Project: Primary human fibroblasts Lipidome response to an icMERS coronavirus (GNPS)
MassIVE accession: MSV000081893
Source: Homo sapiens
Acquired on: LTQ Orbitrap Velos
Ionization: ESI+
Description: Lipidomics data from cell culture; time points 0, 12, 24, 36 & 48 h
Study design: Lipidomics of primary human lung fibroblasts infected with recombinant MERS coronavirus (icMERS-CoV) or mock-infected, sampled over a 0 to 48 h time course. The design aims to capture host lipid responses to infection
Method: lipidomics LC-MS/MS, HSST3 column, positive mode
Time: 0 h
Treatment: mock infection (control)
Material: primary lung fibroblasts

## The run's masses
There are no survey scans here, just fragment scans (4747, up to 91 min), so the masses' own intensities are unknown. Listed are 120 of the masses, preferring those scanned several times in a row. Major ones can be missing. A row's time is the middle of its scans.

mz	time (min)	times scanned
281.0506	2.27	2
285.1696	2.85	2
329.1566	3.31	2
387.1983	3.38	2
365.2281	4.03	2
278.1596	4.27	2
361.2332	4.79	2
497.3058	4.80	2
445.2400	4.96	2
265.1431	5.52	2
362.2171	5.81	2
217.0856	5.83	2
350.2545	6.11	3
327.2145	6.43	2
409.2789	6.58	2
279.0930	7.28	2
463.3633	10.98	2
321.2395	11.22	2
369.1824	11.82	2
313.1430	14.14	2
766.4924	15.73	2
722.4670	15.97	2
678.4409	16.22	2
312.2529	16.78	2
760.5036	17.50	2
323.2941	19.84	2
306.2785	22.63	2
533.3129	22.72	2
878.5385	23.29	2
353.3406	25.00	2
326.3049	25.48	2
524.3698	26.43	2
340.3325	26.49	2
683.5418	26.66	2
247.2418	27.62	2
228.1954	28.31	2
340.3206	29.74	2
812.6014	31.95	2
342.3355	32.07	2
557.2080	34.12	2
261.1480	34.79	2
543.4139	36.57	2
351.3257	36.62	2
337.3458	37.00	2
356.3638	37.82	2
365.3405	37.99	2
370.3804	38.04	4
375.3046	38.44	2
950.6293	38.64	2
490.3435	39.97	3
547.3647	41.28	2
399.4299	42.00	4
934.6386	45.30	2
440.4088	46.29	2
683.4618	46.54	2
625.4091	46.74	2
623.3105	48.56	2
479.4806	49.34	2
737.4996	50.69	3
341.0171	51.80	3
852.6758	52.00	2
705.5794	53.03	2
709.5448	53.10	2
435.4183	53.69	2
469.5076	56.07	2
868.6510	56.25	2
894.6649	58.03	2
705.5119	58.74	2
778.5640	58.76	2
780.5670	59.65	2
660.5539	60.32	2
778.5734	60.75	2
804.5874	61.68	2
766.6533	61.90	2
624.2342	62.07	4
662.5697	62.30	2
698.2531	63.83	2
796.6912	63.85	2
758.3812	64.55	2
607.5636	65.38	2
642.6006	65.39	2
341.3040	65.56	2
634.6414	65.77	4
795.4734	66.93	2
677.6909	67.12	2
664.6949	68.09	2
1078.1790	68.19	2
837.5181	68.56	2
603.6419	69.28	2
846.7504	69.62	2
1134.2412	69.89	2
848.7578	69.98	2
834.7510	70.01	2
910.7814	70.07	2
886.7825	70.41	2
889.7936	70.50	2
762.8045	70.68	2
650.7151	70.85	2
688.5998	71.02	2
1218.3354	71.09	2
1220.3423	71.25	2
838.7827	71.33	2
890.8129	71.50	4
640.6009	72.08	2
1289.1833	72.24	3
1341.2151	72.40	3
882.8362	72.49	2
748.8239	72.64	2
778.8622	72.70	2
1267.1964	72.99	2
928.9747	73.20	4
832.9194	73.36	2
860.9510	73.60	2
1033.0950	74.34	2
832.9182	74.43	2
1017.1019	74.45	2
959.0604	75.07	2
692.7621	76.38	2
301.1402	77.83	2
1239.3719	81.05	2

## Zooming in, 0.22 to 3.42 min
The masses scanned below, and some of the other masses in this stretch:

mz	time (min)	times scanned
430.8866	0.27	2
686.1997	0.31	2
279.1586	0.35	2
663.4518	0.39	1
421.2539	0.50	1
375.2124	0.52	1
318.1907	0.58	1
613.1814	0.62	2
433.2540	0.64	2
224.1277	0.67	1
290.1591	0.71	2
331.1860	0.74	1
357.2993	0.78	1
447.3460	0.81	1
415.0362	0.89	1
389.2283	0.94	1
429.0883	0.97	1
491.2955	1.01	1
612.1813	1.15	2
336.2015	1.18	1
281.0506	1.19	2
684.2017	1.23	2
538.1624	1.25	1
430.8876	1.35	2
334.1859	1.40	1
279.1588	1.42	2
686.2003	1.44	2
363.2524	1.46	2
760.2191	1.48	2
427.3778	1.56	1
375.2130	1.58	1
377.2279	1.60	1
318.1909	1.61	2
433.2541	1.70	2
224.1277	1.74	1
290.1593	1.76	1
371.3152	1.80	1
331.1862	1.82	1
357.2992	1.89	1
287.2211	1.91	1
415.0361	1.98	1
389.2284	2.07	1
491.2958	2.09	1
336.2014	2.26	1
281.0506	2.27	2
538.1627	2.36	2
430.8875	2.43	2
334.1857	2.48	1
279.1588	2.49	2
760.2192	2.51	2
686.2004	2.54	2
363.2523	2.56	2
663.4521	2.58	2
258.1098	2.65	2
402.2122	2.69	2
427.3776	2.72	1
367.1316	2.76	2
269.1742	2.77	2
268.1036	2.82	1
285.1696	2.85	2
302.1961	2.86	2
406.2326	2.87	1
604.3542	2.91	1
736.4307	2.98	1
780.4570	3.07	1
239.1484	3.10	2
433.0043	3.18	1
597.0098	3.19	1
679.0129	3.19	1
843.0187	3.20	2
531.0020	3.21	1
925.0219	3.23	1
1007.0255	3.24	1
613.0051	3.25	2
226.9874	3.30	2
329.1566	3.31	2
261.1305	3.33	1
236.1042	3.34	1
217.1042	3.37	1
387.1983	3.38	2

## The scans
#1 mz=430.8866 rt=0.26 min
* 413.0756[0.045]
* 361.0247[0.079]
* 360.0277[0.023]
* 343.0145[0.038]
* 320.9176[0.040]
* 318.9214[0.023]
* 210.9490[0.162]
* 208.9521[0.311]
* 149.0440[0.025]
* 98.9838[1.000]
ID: Reads as inorganic or metal-containing ion.

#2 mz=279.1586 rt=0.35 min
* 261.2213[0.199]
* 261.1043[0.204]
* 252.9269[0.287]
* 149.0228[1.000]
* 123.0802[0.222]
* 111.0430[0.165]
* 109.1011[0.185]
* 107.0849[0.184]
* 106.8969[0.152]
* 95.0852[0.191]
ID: Assigned product ions: 149.0228 C8H5O3+, 123.0802 C8H11O+. Ion C16H23O4+, likely [M+H]+ of C16H22O4; structure open.

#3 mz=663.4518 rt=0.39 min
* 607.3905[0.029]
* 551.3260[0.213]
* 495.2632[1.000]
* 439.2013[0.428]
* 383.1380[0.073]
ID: Assigned product ions: 551.3260 C34H48O4P+, 495.2632 C30H40O4P+, 439.2013 C26H32O4P+. Neutral formula C42H63O4P ([M+H]+); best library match Tris(2,4-di-tert-butylphenyl)phosphate, SMILES CC(C)(C)c1ccc(OP(=O)(Oc2ccc(C(C)(C)C)cc2C(C)(C)C)Oc2ccc(C(C)(C)C)cc2C(C)(C)C)c(C(C)(C)C)c1. Belongs to Organic phosphoric acids and derivatives.

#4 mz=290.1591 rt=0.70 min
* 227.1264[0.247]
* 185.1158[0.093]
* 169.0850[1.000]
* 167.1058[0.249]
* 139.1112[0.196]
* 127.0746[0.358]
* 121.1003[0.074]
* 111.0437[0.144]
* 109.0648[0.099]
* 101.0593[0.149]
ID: Fragments: 227.1264 C12H19O4+, 169.0850 C9H13O3+, 167.1058 C10H15O2+, 139.1112 C9H15O+, 127.0746 C7H11O2+, 101.0593 C5H9O2+. Ion C13H24NO6+, likely [M+NH4]+ of C13H20O6; structure open.
Chance of each structure for C13H20O6 [M+NH4]+:
- 6,8-dioxotridecanedioic acid, O=C(O)CCCCC(=O)CC(=O)CCCCC(=O)O: 0.05
- CCC1CC(=O)OC(C)CC(=O)OC(C)CC(=O)O1: 0.03
- CC(C)(CC(=O)CC(=O)CC(C)(C)C(=O)O)C(=O)O (in silico): 0.03
- other: 0.89

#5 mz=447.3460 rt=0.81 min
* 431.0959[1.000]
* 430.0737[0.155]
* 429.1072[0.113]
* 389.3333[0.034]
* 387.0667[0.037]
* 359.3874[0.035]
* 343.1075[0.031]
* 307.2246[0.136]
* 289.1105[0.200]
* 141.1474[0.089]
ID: Best ion formula, uncertain: C28H47O4+. Some main peaks are unassigned, so the spectrum may be mixed.

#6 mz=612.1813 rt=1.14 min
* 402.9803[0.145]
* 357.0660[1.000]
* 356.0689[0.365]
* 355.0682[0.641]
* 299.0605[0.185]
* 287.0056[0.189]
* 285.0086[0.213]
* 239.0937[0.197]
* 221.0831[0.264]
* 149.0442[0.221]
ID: Reads as siloxane background ion. A better scan would help confirm this.

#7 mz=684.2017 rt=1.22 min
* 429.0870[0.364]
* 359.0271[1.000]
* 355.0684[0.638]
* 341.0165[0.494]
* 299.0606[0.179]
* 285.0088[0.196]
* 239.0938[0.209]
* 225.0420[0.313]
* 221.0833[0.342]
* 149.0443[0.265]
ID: Reads as siloxane background ion.

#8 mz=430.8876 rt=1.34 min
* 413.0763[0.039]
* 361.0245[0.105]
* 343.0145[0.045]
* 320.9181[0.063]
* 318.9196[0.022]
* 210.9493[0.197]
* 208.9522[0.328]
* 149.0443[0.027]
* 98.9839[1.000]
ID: Reads as inorganic or metal-containing ion.

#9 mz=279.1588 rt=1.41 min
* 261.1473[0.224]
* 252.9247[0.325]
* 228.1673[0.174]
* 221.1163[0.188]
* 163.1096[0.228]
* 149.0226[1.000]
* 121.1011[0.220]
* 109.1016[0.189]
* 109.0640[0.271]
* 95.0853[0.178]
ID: Neutral losses: H2O to 261.1473. Ion C16H23O4+, likely [M+H]+ of C16H22O4; structure open. Likely class: Benzene and substituted derivatives.

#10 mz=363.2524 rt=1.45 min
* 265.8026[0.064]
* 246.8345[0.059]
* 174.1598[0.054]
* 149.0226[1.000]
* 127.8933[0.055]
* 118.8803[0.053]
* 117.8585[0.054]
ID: Tentatively Diheptyl phthalate, CCCCCCCOC(=O)c1ccccc1C(=O)OCCCCCCC or a related isomer (C22H34O4, [M+H]+). Likely class: Benzene and substituted derivatives.
Chance of each structure for C22H34O4 [M+H]+:
- Diheptyl phthalate, CCCCCCCOC(=O)c1ccccc1C(=O)OCCCCCCC: 0.35
- Diisoheptyl phthalate, CC(C)CCCCOC(=O)c1ccccc1C(=O)OCCCCC(C)C: 0.05
- other: 0.60

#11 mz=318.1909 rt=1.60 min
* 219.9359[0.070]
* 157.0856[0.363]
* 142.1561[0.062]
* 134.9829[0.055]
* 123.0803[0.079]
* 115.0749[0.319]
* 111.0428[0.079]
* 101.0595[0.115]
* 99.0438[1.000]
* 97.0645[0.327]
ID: Peaks explained: 157.0856 C8H13O3+, 99.0438 C5H7O2+. Ion C15H28NO6+, likely [M+NH4]+ of C15H24O6; structure open.

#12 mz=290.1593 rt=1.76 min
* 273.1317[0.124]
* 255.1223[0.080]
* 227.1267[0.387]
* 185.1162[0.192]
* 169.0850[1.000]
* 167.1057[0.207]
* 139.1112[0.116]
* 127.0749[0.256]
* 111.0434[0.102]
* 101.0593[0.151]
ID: Peaks explained: 227.1267 C12H19O4+, 169.0850 C9H13O3+, 127.0749 C7H11O2+. Ion C13H24NO6+, likely [M+NH4]+ of C13H20O6; structure open.
Chance of each structure for C13H20O6 [M+NH4]+:
- 6,8-dioxotridecanedioic acid, O=C(O)CCCCC(=O)CC(=O)CCCCC(=O)O: 0.05
- CCC1CC(=O)OC(C)CC(=O)OC(C)CC(=O)O1: 0.03
- CC(C)(CC(=O)CC(=O)CC(C)(C)C(=O)O)C(=O)O (in silico): 0.03
- other: 0.89

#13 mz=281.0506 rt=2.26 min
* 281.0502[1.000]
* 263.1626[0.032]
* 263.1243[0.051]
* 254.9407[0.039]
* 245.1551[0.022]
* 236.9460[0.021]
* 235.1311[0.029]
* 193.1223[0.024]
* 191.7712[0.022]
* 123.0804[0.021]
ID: No confident match or formula.

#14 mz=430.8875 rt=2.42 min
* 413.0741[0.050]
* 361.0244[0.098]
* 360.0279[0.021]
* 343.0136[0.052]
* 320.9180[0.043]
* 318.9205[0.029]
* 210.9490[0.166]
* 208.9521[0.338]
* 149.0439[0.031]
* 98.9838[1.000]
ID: Reads as inorganic or metal-containing ion.

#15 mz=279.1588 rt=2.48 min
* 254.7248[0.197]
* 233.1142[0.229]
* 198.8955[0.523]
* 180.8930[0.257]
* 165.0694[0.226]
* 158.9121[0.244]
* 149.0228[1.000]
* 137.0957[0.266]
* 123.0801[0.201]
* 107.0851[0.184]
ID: Fragment formulas: 165.0694 C13H9+, 149.0228 C8H5O3+, 137.0957 C9H13O+. Ion C16H23O4+, likely [M+H]+ of C16H22O4; structure open. Likely class: Benzene and substituted derivatives.

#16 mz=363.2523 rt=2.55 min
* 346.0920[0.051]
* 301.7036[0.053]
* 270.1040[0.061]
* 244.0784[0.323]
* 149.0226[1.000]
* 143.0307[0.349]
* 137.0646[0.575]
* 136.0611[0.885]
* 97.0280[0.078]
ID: Assigned product ions: 149.0226 C8H5O3+, 97.0280 C5H5O2+. Ion C22H35O4+, likely [M+H]+ of C22H34O4; structure open. Some main peaks are unassigned, so the spectrum may be mixed.

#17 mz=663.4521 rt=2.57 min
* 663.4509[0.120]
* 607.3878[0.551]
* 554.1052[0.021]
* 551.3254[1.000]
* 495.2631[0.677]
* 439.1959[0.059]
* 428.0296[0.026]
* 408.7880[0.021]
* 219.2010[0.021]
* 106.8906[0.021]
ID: Neutral losses: C4H8 to 607.3878. Peaks explained: 607.3878 C38H56O4P+, 551.3254 C34H48O4P+, 495.2631 C30H40O4P+. Likely Tris(2,4-di-tert-butylphenyl)phosphate, CC(C)(C)c1ccc(OP(=O)(Oc2ccc(C(C)(C)C)cc2C(C)(C)C)Oc2ccc(C(C)(C)C)cc2C(C)(C)C)c(C(C)(C)C)c1 or a close isomer (C42H63O4P, [M+H]+).
Chance of each structure for C42H63O4P [M+H]+:
- Tris(2,4-di-tert-butylphenyl)phosphate, CC(C)(C)c1ccc(OP(=O)(Oc2ccc(C(C)(C)C)cc2C(C)(C)C)Oc2ccc(C(C)(C)C)cc2C(C)(C)C)c(C(C)(C)C)c1: 0.39
- tris(3,5-ditert-butylphenyl) phosphate, CC(C)(C)c1cc(OP(=O)(Oc2cc(C(C)(C)C)cc(C(C)(C)C)c2)Oc2cc(C(C)(C)C)cc(C(C)(C)C)c2)cc(C(C)(C)C)c1: 0.04
- other: 0.57

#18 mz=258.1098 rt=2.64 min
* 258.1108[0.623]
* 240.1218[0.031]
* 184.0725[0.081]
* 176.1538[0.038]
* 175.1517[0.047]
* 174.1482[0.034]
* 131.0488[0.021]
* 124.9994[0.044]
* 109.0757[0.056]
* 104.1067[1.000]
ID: Small ions: 109.0757 C6H9N2+, 104.1067 C5H14NO+. Ranked ion formulas (unconfirmed): C8H21NO6P+, score 0.19; C10H21KNO4+, score 0.09.

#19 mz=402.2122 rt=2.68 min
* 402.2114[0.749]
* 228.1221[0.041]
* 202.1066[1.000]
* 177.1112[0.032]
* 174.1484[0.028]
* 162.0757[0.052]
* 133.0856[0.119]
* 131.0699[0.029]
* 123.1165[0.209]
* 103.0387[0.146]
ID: Assigned product ions: 202.1066 C9H16NO4+, 123.1165 C9H15+, 103.0387 C4H7O3+. Ion C19H32NO8+, likely [M+H]+ of C19H31NO8; structure open. Likely class: Carboxylic acids and derivatives.
Chance of each structure for C19H31NO8 [M+H]+:
- CC1(C)CC(OC(=O)CCC(=O)O)CC(C)(C)N1CCOC(=O)CCC(=O)O (in silico): 0.22
- other: 0.78

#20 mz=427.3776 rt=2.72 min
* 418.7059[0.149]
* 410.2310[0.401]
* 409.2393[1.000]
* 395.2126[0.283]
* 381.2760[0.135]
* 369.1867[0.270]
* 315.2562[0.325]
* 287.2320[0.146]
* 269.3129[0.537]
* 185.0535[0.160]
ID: Best ion formula, uncertain: C26H51O4+. Some main peaks are unassigned, so the spectrum may be mixed.

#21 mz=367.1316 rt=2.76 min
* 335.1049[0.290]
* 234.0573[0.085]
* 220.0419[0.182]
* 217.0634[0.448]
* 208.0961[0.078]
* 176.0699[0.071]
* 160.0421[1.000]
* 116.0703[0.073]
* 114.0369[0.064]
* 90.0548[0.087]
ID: Peaks explained: 335.1049 C16H19N2O4S+, 160.0421 C6H10NO2S+. Ion C17H23N2O5S+, likely [M+H]+ of C17H22N2O5S; structure open. Likely class: Carboxylic acids and derivatives.
Chance of each structure for C17H22N2O5S [M+H]+:
- COC(=O)C(NC(=O)Cc1ccccc1)C1NC(C(=O)O)C(C)(C)S1: 0.62
- other: 0.38

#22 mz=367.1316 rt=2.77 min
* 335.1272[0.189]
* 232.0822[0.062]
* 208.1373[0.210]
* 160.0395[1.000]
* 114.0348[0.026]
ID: Tentatively COC(=O)C(NC(=O)Cc1ccccc1)C1NC(C(=O)O)C(C)(C)S1 (C17H22N2O5S, [M+H]+). A better scan would help confirm this.
Chance of each structure for C17H22N2O5S [M+H]+:
- COC(=O)C(NC(=O)Cc1ccccc1)C1NC(C(=O)O)C(C)(C)S1: 0.67
- other: 0.33

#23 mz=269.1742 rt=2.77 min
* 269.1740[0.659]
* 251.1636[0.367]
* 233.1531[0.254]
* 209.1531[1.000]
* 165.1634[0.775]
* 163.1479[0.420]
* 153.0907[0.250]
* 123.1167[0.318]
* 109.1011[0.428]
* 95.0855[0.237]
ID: Fragment formulas: 209.1531 C13H21O2+, 165.1634 C12H21+. Ion formula C15H25O4+; adduct and structure open.

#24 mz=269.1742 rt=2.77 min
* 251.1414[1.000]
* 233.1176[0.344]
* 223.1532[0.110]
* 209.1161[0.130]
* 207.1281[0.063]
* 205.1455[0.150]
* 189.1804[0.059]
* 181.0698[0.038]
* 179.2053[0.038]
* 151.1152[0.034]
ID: Ion formula C15H25O4+; adduct and structure open. A better scan would help confirm this. Some main peaks are unassigned, so the spectrum may be mixed.

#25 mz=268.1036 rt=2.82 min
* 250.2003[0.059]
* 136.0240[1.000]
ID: No confident match or formula.

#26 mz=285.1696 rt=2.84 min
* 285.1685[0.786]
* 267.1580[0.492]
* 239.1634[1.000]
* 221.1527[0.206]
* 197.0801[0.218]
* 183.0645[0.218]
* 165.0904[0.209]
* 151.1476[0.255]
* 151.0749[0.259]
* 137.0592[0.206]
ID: Assigned product ions: 267.1580 C15H23O4+, 239.1634 C14H23O3+, 151.1476 C11H19+, 151.0749 C9H11O2+. Ion C15H25O5+, likely [M+H]+ of C15H24O5; structure open.
Chance of each structure for C15H24O5 [M+H]+:
- CCCCC(C)CCCC1=C(O)C(CC(=O)O)OC1=O: 0.10
- other: 0.90

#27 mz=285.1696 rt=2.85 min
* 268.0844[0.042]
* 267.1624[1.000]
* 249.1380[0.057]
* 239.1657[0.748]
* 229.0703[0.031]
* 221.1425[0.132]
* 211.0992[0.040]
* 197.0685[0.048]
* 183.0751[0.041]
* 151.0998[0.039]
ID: Neutral losses: CH2O2 to 239.1657. Best ion formula, uncertain: C15H25O5+.

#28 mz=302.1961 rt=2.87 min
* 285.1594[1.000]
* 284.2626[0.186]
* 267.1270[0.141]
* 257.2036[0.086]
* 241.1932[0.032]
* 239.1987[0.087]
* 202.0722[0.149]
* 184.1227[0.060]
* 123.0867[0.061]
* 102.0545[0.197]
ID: Ion formula C15H28NO5+; adduct and structure open. A better scan would help confirm this.

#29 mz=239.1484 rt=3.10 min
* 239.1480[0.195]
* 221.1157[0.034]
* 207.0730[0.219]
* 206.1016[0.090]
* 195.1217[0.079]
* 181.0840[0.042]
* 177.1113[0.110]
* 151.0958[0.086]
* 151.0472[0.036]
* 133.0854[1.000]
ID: Fragments: 177.1113 C8H17O4+, 133.0854 C6H13O3+. [M+H]+ of C10H22O6, probably pentaethylene glycol, OCCOCCOCCOCCOCCO. Likely class: Organooxygen compounds.
Chance of each structure for C10H22O6 [M+H]+:
- pentaethylene glycol, OCCOCCOCCOCCOCCO: 0.88
- other: 0.12

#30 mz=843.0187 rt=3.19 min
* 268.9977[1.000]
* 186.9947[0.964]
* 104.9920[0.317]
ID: Probably not a sample metabolite as such: salt cluster ion, C20H30O20Na11+.

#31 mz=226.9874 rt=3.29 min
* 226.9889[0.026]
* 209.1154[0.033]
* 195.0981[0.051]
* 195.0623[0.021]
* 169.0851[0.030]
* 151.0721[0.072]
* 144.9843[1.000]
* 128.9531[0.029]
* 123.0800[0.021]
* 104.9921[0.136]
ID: Probably not a sample metabolite as such: salt cluster ion, C4H7O5Na4+.

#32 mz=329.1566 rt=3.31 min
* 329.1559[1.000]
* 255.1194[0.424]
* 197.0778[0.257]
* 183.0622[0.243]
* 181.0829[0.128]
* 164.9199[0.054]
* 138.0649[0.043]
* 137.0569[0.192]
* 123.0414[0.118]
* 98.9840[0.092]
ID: Ion C14H26NaO7+, likely [M+Na]+ of C14H26O7; structure open. A better scan would help confirm this.

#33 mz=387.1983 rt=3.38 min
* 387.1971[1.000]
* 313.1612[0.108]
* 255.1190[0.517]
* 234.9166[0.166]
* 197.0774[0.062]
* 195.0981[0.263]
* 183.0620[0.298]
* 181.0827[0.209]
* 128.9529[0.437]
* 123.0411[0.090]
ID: Ion C17H32NaO8+, likely [M+Na]+ of C17H32O8; structure open. A better scan would help confirm this.

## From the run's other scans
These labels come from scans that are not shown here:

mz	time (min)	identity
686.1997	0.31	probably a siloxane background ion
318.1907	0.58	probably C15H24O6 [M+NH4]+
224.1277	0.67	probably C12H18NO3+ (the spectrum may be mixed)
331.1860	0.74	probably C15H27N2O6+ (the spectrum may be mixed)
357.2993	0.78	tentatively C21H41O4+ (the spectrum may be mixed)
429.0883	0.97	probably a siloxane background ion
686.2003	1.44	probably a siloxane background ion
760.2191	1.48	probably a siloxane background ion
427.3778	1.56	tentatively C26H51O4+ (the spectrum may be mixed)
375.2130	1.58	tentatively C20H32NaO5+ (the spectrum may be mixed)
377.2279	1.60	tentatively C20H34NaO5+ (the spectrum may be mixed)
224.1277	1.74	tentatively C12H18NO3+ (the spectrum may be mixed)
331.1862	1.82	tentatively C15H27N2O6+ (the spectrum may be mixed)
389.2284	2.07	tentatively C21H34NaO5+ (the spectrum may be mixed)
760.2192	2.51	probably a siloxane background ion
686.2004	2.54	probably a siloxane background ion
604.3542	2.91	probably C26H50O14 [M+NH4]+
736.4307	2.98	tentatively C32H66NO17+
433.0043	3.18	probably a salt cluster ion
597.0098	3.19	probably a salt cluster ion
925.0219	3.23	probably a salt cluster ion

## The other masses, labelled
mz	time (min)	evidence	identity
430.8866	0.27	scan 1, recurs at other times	probably an inorganic or metal-containing ion (perhaps background, or a peak's tail)
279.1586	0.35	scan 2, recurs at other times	probably C16H22O4 [M+H]+ (perhaps background, or a peak's tail)
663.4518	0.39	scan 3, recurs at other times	putatively Tris(2,4-di-tert-butylphenyl)phosphate, C42H63O4P [M+H]+, usually a lab contaminant (perhaps background, or a peak's tail)
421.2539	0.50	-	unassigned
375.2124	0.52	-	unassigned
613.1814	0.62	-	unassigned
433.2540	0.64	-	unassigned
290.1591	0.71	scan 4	probably C13H20O6 [M+NH4]+
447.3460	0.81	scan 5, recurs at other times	tentatively C28H47O4+ (the spectrum may be mixed) (perhaps background, or a peak's tail)
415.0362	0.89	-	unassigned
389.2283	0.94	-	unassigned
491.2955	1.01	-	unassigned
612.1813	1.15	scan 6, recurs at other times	probably a siloxane background ion (perhaps background, or a peak's tail)
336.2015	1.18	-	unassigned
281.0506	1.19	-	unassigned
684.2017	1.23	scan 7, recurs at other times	probably a siloxane background ion (perhaps background, or a peak's tail)
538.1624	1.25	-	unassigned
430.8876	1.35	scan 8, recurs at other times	probably an inorganic or metal-containing ion (perhaps background, or a peak's tail)
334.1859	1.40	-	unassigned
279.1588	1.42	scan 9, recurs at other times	probably C16H22O4 [M+H]+ (perhaps background, or a peak's tail)
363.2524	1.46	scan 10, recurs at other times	tentatively Diheptyl phthalate or an isomer, C22H34O4 [M+H]+, usually a lab contaminant (perhaps background, or a peak's tail)
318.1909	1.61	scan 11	probably C15H24O6 [M+NH4]+
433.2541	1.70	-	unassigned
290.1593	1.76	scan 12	probably C13H20O6 [M+NH4]+
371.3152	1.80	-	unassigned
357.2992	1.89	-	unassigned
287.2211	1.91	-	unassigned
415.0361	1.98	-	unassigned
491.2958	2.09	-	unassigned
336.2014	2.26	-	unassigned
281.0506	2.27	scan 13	unassigned
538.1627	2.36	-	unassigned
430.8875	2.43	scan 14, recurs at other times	probably an inorganic or metal-containing ion (perhaps background, or a peak's tail)
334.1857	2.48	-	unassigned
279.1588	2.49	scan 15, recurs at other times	probably C16H22O4 [M+H]+ (perhaps background, or a peak's tail)
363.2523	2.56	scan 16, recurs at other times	probably C22H34O4 [M+H]+ (the spectrum may be mixed) (perhaps background, or a peak's tail)
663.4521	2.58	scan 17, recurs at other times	likely Tris(2,4-di-tert-butylphenyl)phosphate or an isomer, C42H63O4P [M+H]+, usually a lab contaminant (perhaps background, or a peak's tail)
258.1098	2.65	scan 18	unassigned
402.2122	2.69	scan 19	probably C19H31NO8 [M+H]+
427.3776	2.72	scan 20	tentatively C26H51O4+ (the spectrum may be mixed)
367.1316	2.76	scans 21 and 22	tentatively COC(=O)C(NC(=O)Cc1ccccc1)C1NC(C(=O)O)C(C)(C)S1, C17H22N2O5S [M+H]+
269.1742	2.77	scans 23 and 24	C15H25O4+
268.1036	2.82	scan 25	unassigned
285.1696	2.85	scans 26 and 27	probably C15H24O5 [M+H]+
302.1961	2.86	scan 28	probably C15H28NO5+
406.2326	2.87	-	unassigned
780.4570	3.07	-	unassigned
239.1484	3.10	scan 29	likely pentaethylene glycol, C10H22O6 [M+H]+, usually a lab contaminant
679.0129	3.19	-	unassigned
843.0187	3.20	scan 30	probably a salt cluster ion
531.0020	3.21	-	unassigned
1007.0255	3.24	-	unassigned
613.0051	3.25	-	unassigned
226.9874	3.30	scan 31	probably a salt cluster ion
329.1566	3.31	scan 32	probably C14H26O7 [M+Na]+
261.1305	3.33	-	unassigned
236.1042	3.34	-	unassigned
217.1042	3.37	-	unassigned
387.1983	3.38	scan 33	probably C17H32O8 [M+Na]+